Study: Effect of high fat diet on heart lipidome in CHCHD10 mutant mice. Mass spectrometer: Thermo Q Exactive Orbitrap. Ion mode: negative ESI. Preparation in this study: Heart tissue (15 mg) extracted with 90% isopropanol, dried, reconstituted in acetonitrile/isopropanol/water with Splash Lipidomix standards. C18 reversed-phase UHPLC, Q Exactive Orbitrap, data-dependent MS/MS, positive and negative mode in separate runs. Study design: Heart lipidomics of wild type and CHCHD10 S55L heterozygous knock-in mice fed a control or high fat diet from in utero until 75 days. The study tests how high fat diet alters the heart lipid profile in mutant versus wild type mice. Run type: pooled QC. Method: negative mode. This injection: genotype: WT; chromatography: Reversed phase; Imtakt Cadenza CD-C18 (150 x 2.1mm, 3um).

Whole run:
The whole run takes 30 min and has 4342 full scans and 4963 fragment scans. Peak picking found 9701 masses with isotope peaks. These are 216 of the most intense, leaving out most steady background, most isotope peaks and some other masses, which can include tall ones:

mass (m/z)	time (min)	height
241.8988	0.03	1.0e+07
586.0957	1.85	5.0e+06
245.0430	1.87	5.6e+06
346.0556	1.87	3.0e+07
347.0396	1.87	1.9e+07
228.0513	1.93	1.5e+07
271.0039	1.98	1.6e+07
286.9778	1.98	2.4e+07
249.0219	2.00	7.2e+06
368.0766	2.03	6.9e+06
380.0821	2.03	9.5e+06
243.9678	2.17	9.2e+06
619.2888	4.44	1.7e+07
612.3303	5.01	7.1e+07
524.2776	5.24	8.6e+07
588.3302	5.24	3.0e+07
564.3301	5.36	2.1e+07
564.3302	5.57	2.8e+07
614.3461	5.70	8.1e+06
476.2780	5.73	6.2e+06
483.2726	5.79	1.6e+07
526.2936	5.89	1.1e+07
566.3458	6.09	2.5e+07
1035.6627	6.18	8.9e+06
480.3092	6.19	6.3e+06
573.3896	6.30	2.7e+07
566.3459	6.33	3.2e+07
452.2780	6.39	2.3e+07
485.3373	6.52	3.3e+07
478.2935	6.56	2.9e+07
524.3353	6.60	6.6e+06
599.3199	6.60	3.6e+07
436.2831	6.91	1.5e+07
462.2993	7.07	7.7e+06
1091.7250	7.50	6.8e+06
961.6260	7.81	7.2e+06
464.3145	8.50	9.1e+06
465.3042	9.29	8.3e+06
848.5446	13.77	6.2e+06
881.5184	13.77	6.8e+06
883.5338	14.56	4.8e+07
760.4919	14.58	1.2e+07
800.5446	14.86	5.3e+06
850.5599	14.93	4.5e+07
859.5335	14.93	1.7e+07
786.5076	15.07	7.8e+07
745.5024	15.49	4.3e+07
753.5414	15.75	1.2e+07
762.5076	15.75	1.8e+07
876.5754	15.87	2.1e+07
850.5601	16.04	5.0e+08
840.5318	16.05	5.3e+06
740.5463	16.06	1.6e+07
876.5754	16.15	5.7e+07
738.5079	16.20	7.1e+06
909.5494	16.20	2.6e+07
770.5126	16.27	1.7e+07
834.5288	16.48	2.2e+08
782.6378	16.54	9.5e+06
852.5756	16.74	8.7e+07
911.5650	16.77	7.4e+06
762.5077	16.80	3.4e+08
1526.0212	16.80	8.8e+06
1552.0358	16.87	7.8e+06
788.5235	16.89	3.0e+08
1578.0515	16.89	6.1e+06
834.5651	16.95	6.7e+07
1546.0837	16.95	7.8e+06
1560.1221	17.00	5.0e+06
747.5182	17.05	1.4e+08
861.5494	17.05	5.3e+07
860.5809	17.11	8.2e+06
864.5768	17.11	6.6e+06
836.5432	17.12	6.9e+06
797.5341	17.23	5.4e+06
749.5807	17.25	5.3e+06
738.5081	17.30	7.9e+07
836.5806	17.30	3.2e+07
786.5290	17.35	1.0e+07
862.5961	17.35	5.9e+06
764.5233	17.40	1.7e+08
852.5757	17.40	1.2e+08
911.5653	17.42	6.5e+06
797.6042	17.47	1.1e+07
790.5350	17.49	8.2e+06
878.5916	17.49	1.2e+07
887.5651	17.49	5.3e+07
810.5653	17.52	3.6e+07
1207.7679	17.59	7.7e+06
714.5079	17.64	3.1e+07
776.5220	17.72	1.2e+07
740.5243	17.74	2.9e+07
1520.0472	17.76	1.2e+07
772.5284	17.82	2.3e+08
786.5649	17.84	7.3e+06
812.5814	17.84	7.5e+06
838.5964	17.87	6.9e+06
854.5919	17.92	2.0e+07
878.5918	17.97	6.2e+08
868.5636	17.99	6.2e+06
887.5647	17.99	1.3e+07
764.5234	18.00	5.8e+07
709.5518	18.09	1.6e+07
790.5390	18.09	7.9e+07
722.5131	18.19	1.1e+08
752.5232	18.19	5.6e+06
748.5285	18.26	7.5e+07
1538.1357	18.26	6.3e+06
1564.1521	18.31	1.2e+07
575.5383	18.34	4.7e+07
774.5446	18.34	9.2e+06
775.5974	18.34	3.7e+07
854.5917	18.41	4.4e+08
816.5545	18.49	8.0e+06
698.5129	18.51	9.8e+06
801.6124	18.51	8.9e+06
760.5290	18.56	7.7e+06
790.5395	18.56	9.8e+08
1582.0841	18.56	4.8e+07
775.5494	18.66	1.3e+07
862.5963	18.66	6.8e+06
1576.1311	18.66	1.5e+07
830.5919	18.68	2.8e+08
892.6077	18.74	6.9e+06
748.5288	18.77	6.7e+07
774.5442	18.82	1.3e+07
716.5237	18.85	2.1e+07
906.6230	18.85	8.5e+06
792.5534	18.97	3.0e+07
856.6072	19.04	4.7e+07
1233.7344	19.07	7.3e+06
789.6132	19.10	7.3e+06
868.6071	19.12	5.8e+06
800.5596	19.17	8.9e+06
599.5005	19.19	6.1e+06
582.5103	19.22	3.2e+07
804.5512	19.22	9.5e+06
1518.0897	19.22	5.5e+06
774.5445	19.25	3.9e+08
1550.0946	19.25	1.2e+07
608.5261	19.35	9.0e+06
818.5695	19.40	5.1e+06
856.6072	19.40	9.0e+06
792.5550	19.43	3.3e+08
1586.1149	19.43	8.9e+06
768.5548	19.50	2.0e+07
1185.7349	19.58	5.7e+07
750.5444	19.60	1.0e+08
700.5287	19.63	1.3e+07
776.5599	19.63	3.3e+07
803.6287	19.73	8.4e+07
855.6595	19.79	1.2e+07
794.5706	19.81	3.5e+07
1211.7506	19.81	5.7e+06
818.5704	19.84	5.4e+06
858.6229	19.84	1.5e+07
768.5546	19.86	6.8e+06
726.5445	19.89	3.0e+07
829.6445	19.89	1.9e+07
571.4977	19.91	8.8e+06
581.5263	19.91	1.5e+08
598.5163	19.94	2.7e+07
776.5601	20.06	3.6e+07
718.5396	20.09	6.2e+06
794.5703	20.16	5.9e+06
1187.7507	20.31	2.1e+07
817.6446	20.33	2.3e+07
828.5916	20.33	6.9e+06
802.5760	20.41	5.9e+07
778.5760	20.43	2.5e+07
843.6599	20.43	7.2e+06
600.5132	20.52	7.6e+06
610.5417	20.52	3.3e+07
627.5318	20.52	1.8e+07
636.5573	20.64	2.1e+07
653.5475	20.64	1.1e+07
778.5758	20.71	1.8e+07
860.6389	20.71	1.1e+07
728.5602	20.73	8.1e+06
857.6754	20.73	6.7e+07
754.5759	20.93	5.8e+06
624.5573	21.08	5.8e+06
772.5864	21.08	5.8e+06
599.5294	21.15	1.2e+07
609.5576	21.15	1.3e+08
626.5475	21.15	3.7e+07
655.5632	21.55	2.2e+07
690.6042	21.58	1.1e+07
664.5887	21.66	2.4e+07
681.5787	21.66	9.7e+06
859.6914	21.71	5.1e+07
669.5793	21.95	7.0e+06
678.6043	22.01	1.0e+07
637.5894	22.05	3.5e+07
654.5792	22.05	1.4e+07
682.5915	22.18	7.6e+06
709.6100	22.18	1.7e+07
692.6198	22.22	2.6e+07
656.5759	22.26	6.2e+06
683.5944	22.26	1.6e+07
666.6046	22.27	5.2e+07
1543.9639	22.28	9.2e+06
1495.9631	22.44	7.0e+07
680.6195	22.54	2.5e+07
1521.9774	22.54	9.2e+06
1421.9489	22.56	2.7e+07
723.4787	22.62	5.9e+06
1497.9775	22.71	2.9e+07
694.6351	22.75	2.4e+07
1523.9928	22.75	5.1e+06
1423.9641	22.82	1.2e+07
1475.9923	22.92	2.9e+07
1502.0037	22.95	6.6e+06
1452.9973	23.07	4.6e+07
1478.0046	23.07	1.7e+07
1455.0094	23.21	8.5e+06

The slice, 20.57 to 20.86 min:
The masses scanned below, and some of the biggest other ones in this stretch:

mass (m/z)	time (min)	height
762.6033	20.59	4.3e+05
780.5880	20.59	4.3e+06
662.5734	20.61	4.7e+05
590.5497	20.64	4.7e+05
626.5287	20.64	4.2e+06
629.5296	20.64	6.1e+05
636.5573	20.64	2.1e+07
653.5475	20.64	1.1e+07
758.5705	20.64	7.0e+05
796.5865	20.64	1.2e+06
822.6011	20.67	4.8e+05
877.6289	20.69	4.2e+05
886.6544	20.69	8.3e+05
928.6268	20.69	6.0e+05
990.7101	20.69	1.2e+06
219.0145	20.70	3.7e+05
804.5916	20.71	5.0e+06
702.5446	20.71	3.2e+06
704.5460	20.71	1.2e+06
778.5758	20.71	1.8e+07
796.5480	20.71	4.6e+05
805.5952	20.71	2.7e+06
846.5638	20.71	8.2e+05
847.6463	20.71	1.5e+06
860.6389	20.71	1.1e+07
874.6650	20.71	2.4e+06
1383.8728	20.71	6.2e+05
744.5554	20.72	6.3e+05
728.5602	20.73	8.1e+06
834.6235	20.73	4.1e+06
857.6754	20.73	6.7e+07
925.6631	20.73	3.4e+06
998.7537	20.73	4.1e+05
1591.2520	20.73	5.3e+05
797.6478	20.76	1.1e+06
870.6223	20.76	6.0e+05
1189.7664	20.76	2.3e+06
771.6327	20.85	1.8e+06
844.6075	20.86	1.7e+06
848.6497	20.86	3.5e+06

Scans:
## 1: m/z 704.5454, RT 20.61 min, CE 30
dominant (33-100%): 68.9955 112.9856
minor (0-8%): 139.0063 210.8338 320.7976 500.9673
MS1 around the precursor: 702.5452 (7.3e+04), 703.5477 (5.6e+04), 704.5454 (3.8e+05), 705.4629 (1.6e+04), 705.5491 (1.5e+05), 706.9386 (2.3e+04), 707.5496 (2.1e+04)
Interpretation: A weak lead: Cer 38:2;O2, C38H73NO3, [M+CF3COO]-. This ion alone may not settle the call.
Peak assignments: m/z 68.9955 CF3-; m/z 112.9856 C2F3O2-

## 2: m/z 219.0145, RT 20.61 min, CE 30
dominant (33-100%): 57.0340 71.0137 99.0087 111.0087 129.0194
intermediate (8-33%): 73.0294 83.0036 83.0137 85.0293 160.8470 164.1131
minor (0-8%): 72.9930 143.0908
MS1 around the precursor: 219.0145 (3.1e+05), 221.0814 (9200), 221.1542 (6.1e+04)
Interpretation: The ion is C7H7O8-.
Peak assignments: m/z 57.0340 C3H5O-; m/z 71.0137 C3H3O2-; m/z 72.9930 C2HO3-; m/z 73.0294 C3H5O2-; m/z 83.0137 C4H3O2-; m/z 85.0293 C4H5O2-; m/z 99.0087 C4H3O3-; m/z 111.0087 C5H3O3-; m/z 129.0194 C5H5O4- (C2H2O4 lost)

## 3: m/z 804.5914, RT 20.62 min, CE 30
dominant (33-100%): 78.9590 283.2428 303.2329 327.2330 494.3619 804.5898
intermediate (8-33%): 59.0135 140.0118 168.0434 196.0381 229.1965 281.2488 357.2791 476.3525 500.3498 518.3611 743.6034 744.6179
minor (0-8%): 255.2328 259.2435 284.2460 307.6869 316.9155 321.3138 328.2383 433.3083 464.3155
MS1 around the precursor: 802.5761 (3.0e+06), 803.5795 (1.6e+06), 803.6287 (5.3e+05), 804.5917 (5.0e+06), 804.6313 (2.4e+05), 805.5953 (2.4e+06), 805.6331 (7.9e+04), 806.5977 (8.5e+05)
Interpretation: Likely formula C47H84NO7P ([M-H]-, ion C47H83NO7P-). Class: Glycerophospholipids.
Peak assignments: m/z 59.0135 C2H3O2-; m/z 78.9590 O3P-; m/z 140.0118 C2H7NO4P-; m/z 168.0434 C4H11NO4P-; m/z 196.0381 C5H11NO5P-; m/z 229.1965 C17H25-; m/z 255.2328 C16H31O2-; m/z 259.2435 C19H31-; m/z 281.2488 C18H33O2-; m/z 283.2428 C21H31-; m/z 303.2329 C20H31O2-; m/z 327.2330 C22H31O2-; m/z 357.2791 C24H37O2-; m/z 494.3619 C25H53NO6P-; m/z 500.3498 C27H51NO5P-; m/z 518.3611 C27H53NO6P-; m/z 804.5898 C47H83NO7P- precursor
Candidates for C47H85NO7P [M-H]-, with the chance of each: CCCCCCCCCC=CC=CC=CC=CC=CC=CC(=O)OC(CCOCCCCCCCCCCCCCCCC)COP(=O)(O)OCC[N+](C)(C)C 10%; not listed 90%

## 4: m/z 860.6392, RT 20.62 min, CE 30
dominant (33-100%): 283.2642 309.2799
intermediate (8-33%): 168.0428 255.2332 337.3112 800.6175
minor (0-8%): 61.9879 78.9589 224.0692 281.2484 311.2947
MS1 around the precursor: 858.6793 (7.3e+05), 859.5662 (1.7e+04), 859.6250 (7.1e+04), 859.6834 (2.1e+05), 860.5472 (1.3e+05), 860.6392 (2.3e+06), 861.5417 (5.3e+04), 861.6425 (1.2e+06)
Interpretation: PC 38:1, C46H90NO8P, [M+HCOO]-; phosphatidylcholine by its class-specific fragments. Only the total of carbons and double bonds is known.
Peak assignments: m/z 78.9589 O3P-; m/z 168.0428 C4H11NO4P-; m/z 255.2332 C16H31O2-; m/z 281.2484 C18H33O2-; m/z 283.2642 C18H35O2-; m/z 309.2799 C20H37O2-; m/z 337.3112 C22H41O2-; m/z 800.6175 C45H87NO8P- (C2H4O2 lost)

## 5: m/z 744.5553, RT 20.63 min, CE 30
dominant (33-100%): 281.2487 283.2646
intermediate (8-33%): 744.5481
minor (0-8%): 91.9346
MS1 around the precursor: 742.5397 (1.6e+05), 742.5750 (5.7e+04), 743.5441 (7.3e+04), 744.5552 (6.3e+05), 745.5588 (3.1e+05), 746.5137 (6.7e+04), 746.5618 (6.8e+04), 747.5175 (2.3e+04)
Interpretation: Likely formula C41H80NO8P ([M-H]-, ion C41H79NO8P-). Class: Glycerophospholipids.
Peak assignments: m/z 281.2487 C18H33O2-; m/z 283.2646 C18H35O2-; m/z 744.5481 C41H79NO8P- precursor

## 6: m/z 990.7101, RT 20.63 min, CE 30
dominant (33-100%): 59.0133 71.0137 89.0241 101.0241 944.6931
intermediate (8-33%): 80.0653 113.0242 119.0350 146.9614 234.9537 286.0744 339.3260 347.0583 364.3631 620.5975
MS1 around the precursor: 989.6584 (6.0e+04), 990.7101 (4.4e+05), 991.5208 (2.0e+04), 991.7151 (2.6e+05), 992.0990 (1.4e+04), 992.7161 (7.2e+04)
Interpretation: Likely formula C52H99NO13 ([M+HCOO]-, ion C53H100NO15-).
Peak assignments: m/z 59.0133 C2H3O2-; m/z 71.0137 C3H3O2-; m/z 89.0241 C3H5O3-; m/z 101.0241 C4H5O3-; m/z 113.0242 C5H5O3-; m/z 119.0350 C4H7O4-; m/z 339.3260 C22H43O2-; m/z 620.5975 C40H78NO3-

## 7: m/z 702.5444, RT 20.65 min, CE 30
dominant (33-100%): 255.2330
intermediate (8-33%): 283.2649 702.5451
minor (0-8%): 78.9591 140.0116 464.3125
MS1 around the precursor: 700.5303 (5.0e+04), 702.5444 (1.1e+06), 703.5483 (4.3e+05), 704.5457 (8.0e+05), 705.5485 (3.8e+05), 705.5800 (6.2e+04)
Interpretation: The ion is C39H77NO7P-.
Peak assignments: m/z 78.9591 O3P-; m/z 255.2330 C16H31O2-; m/z 283.2649 C18H35O2-; m/z 702.5451 C39H77NO7P- precursor

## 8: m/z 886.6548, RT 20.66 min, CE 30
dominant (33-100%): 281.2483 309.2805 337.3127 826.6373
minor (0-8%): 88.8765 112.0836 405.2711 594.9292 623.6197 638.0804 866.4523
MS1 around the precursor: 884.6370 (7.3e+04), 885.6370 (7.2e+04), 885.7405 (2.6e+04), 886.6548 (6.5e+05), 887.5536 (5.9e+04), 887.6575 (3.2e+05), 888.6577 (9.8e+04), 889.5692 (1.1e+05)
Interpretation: Level 3: PC 40:2 | C48H92NO8P | [M+HCOO]-.
Peak assignments: m/z 281.2483 C18H33O2-; m/z 309.2805 C20H37O2-

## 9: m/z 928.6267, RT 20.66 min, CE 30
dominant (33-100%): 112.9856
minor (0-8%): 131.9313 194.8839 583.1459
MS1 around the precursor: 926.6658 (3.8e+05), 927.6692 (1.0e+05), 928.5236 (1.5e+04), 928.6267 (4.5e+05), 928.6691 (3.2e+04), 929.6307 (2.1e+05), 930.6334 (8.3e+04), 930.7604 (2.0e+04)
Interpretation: Appears at about the same time as scan 4, and the two masses fit one molecule, C46H90NO8P, as [M+HCOO]- there and [M+HCOO+HCOONa]- here. That would make the ion C48H92NNaO12P-.
Peak assignments: m/z 112.9856 C2H2NaO4-

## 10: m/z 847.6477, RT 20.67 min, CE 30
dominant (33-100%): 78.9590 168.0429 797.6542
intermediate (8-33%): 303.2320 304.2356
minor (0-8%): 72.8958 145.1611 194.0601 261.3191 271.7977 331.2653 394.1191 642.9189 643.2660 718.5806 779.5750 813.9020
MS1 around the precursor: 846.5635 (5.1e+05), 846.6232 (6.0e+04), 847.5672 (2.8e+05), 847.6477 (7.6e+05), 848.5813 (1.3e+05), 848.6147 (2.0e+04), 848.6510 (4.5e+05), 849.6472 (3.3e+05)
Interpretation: Ion formula probably C47H93ClN2O6P-.
Peak assignments: m/z 303.2320 C20H31O2-

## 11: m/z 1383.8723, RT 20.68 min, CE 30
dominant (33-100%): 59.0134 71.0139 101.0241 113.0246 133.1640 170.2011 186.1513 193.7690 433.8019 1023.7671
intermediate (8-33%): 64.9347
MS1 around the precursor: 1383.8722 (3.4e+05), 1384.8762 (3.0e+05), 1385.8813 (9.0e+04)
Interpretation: Tentatively Gb4Cer d18:1/24:0, CCCCCCCCCCCCCC=CC(O)C(COC1OC(CO)C(OC2OC(CO)C(OC3OC(CO)C(O)C(OC4OC(CO)C(O)C(O)C4NC(C)=O)C3O)C(O)C2O)C(O)C1O)NC(=O)CCCCCCCCCCCCCCCCCCCCCCC or a related isomer (C68H126N2O23, [M+HCOO]-).
Peak assignments: m/z 59.0134 C2H3O2-; m/z 71.0139 C3H3O2-; m/z 101.0241 C4H5O3-; m/z 113.0246 C5H5O3-; m/z 1023.7671 C54H107N2O15-
Candidates for C68H126N2O23 [M+HCOO]-, with the chance of each: Gb4Cer d18:1/24:0, CCCCCCCCCCCCCC=CC(O)C(COC1OC(CO)C(OC2OC(CO)C(OC3OC(CO)C(O)C(OC4OC(CO)C(O)C(O)C4NC(C)=O)C3O)C(O)C2O)C(O)C1O)NC(=O)CCCCCCCCCCCCCCCCCCCCCCC 30%; iGb4Cer d18:1/24:0, CCCCCCCCCCCCCC=CC(O)C(COC1OC(CO)C(OC2OC(CO)C(O)C(OC3OC(CO)C(O)C(OC4OC(CO)C(O)C(O)C4NC(C)=O)C3O)C2O)C(O)C1O)NC(=O)CCCCCCCCCCCCCCCCCCCCCCC 6%; GA1 d18:1/24:0, CCCCCCCCCCCCCC=CC(O)C(COC1OC(CO)C(OC2OC(CO)C(OC3OC(CO)C(O)C(OC4OC(CO)C(O)C(O)C4O)C3NC(C)=O)C(O)C2O)C(O)C1O)NC(=O)CCCCCCCCCCCCCCCCCCCCCCC 6%; Gb4Cer d18:0/24:1, CCCCCCCCC=CCCCCCCCCCCCCCC(=O)NC(COC1OC(CO)C(OC2OC(CO)C(OC3OC(CO)C(O)C(OC4OC(CO)C(O)C(O)C4NC(C)=O)C3O)C(O)C2O)C(O)C1O)C(O)CCCCCCCCCCCCCCC 5%; iGb4Cer d18:0/24:1, CCCCCCCCC=CCCCCCCCCCCCCCC(=O)NC(COC1OC(CO)C(OC2OC(CO)C(O)C(OC3OC(CO)C(O)C(OC4OC(CO)C(O)C(O)C4NC(C)=O)C3O)C2O)C(O)C1O)C(O)CCCCCCCCCCCCCCC 5%; not listed 48%

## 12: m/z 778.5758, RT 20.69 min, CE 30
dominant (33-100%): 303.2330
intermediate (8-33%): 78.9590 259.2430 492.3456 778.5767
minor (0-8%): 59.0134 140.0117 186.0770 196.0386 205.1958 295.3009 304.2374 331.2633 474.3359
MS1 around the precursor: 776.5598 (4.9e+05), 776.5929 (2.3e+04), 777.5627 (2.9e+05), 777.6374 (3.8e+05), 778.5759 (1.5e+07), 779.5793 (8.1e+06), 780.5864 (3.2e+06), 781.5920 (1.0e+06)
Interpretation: Likely formula C45H82NO7P ([M-H]-, ion C45H81NO7P-).
Peak assignments: m/z 78.9590 O3P-; m/z 140.0117 C2H7NO4P-; m/z 196.0386 C5H11NO5P-; m/z 259.2430 C19H31-; m/z 295.3009 C20H39O-; m/z 303.2330 C20H31O2-; m/z 331.2633 C22H35O2-; m/z 474.3359 C25H49NO5P-; m/z 492.3456 C25H51NO6P-; m/z 778.5767 C45H81NO7P- precursor

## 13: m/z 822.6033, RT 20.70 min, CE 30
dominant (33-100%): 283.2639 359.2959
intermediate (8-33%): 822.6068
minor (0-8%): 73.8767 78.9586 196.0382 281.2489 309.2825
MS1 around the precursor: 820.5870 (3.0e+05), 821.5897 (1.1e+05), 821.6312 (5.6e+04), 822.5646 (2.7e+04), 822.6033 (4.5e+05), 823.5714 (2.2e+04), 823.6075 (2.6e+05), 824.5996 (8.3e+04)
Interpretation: The fragments point to phosphatidylethanolamine: PE 18:0_24:4, C47H86NO8P, [M-H]-.
Peak assignments: m/z 78.9586 O3P-; m/z 196.0382 C5H11NO5P-; m/z 281.2489 C18H33O2-; m/z 283.2639 C18H35O2-; m/z 359.2959 C24H39O2-; m/z 822.6068 C47H85NO8P- precursor

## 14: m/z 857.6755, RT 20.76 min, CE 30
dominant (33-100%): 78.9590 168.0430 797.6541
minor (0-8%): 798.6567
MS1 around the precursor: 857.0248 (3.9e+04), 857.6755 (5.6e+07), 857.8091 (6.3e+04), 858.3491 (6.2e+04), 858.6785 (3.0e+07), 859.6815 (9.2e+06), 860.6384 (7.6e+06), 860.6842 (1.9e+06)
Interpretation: Elutes with scan 10, and together they fit one molecule, C47H93N2O6P, as [M+Cl]- there and [M+HCOO]- here. sphingomyelin; SM 42:2;O2; C47H93N2O6P; [M+HCOO]-.
Peak assignments: m/z 78.9590 O3P-; m/z 168.0430 C4H11NO4P-; m/z 797.6541 C46H90N2O6P- (C2H4O2 lost)

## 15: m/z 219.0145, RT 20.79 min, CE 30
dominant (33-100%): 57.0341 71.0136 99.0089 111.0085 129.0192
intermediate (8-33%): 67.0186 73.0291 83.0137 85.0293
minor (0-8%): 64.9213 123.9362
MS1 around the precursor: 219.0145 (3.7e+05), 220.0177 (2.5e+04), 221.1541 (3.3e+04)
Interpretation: The ion is C7H7O8-.
Peak assignments: m/z 57.0341 C3H5O-; m/z 67.0186 C4H3O-; m/z 71.0136 C3H3O2-; m/z 73.0291 C3H5O2-; m/z 83.0137 C4H3O2-; m/z 85.0293 C4H5O2-; m/z 99.0089 C4H3O3-; m/z 111.0085 C5H3O3-; m/z 129.0192 C5H5O4- (C2H2O4 lost)

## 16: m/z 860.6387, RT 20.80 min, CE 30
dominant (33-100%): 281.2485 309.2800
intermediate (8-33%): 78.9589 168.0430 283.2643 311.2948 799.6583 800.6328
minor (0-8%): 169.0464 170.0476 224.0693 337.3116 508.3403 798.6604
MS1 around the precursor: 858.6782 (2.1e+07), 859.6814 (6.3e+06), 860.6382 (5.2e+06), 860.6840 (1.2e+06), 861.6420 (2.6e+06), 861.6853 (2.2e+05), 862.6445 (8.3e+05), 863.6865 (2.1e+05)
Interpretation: The ion is C47H91NO10P-. Class: Glycerophospholipids.
Peak assignments: m/z 78.9589 O3P-; m/z 168.0430 C4H11NO4P-; m/z 281.2485 C18H33O2-; m/z 283.2643 C18H35O2-; m/z 309.2800 C20H37O2-; m/z 311.2948 C20H39O2-

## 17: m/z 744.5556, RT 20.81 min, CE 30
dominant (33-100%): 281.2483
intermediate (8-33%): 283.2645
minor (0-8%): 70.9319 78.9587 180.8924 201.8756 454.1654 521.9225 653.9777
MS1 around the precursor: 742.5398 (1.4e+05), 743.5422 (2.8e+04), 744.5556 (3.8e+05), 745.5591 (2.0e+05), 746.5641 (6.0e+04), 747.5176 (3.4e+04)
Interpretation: Likely formula C41H80NO8P ([M-H]-, ion C41H79NO8P-). Class: Glycerophospholipids.
Peak assignments: m/z 78.9587 O3P-; m/z 281.2483 C18H33O2-; m/z 283.2645 C18H35O2-

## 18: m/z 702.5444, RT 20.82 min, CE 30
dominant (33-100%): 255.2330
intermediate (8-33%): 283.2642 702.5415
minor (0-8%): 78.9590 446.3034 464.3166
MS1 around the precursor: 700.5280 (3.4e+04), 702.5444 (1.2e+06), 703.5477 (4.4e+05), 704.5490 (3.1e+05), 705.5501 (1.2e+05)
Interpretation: The ion is C39H77NO7P-.
Peak assignments: m/z 255.2330 C16H31O2-; m/z 283.2642 C18H35O2-; m/z 702.5415 C39H77NO7P- precursor

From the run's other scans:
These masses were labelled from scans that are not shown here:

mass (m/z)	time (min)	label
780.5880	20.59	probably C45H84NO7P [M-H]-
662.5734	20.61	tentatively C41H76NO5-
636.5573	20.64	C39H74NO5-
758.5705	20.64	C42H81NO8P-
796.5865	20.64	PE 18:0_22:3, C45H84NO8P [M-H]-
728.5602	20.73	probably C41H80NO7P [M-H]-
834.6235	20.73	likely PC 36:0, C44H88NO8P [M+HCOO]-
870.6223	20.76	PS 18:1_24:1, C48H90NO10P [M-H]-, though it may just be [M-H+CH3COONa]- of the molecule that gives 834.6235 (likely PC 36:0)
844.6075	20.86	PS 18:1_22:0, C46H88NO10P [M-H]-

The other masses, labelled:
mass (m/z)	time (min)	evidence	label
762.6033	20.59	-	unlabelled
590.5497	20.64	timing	probably [M-H]- of the molecule that gives 636.5573 (C38H73NO3)
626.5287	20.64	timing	probably [M+Cl]- of the molecule that gives 636.5573 (C38H73NO3)
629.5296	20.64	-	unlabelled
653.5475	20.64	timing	probably [M+NO3]- of the molecule that gives 636.5573 (C38H73NO3)
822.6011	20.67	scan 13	PE 18:0_24:4, C47H86NO8P [M-H]-
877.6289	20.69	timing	probably [M+NO3]- of the molecule that gives 860.6389 (PC 38:1)
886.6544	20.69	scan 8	PC 40:2, C48H92NO8P [M+HCOO]-
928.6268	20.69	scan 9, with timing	probably [M+HCOO+HCOONa]- of the molecule that gives 860.6389 (PC 38:1)
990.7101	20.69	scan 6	probably C52H99NO13 [M+HCOO]-
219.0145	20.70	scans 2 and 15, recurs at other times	C7H7O8- (perhaps background, or a peak's tail)
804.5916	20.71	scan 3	probably C47H84NO7P [M-H]-
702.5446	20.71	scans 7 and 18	C39H77NO7P-
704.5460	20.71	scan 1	tentatively Cer 38:2;O2, C38H73NO3 [M+CF3COO]-
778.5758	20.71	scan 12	probably C45H82NO7P [M-H]-
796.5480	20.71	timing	probably [M-H+HCOONa]- of the molecule that gives 728.5602 (C41H80NO7P)
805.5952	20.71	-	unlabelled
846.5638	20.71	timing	probably [M-H+HCOONa]- of the molecule that gives 778.5758 (C45H82NO7P)
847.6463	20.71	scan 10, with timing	probably [M+Cl]- of the molecule that gives 857.6754 (SM 42:2;O2)
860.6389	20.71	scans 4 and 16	PC 38:1, C46H90NO8P [M+HCOO]-
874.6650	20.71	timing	probably [M+NO3]- of the molecule that gives 857.6754 (SM 42:2;O2)
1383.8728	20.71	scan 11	tentatively Gb4Cer d18:1/24:0 or an isomer, C68H126N2O23 [M+HCOO]-
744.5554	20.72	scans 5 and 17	probably C41H80NO8P [M-H]-
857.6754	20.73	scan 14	SM 42:2;O2, C47H93N2O6P [M+HCOO]-
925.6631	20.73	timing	probably [M+HCOO+HCOONa]- of the molecule that gives 857.6754 (SM 42:2;O2)
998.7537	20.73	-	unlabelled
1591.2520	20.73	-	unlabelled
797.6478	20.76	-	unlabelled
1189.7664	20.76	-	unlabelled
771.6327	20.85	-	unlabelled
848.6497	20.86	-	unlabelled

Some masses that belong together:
- At 20.64 min, 4 masses probably come from one molecule, C38H73NO3: 636.5573 [M+HCOO]-, 590.5497 [M-H]-, 626.5287 [M+Cl]- and 653.5475 [M+NO3]-.
- At 20.71 min, 3 masses probably come from one molecule, PC 38:1 (C46H90NO8P): 860.6389 [M+HCOO]-, 877.6289 [M+NO3]- and 928.6268 [M+HCOO+HCOONa]-.
- At 20.71 min, 2 masses probably come from one molecule, C45H82NO7P: 778.5758 [M-H]- and 846.5638 [M-H+HCOONa]-.
- At 20.73 min, 4 masses probably come from one molecule, SM 42:2;O2 (C47H93N2O6P): 857.6754 [M+HCOO]-, 847.6463 [M+Cl]-, 874.6650 [M+NO3]- and 925.6631 [M+HCOO+HCOONa]-.
- At 20.73 min, 2 masses probably come from one molecule, C41H80NO7P: 728.5602 [M-H]- and 796.5480 [M-H+HCOONa]-.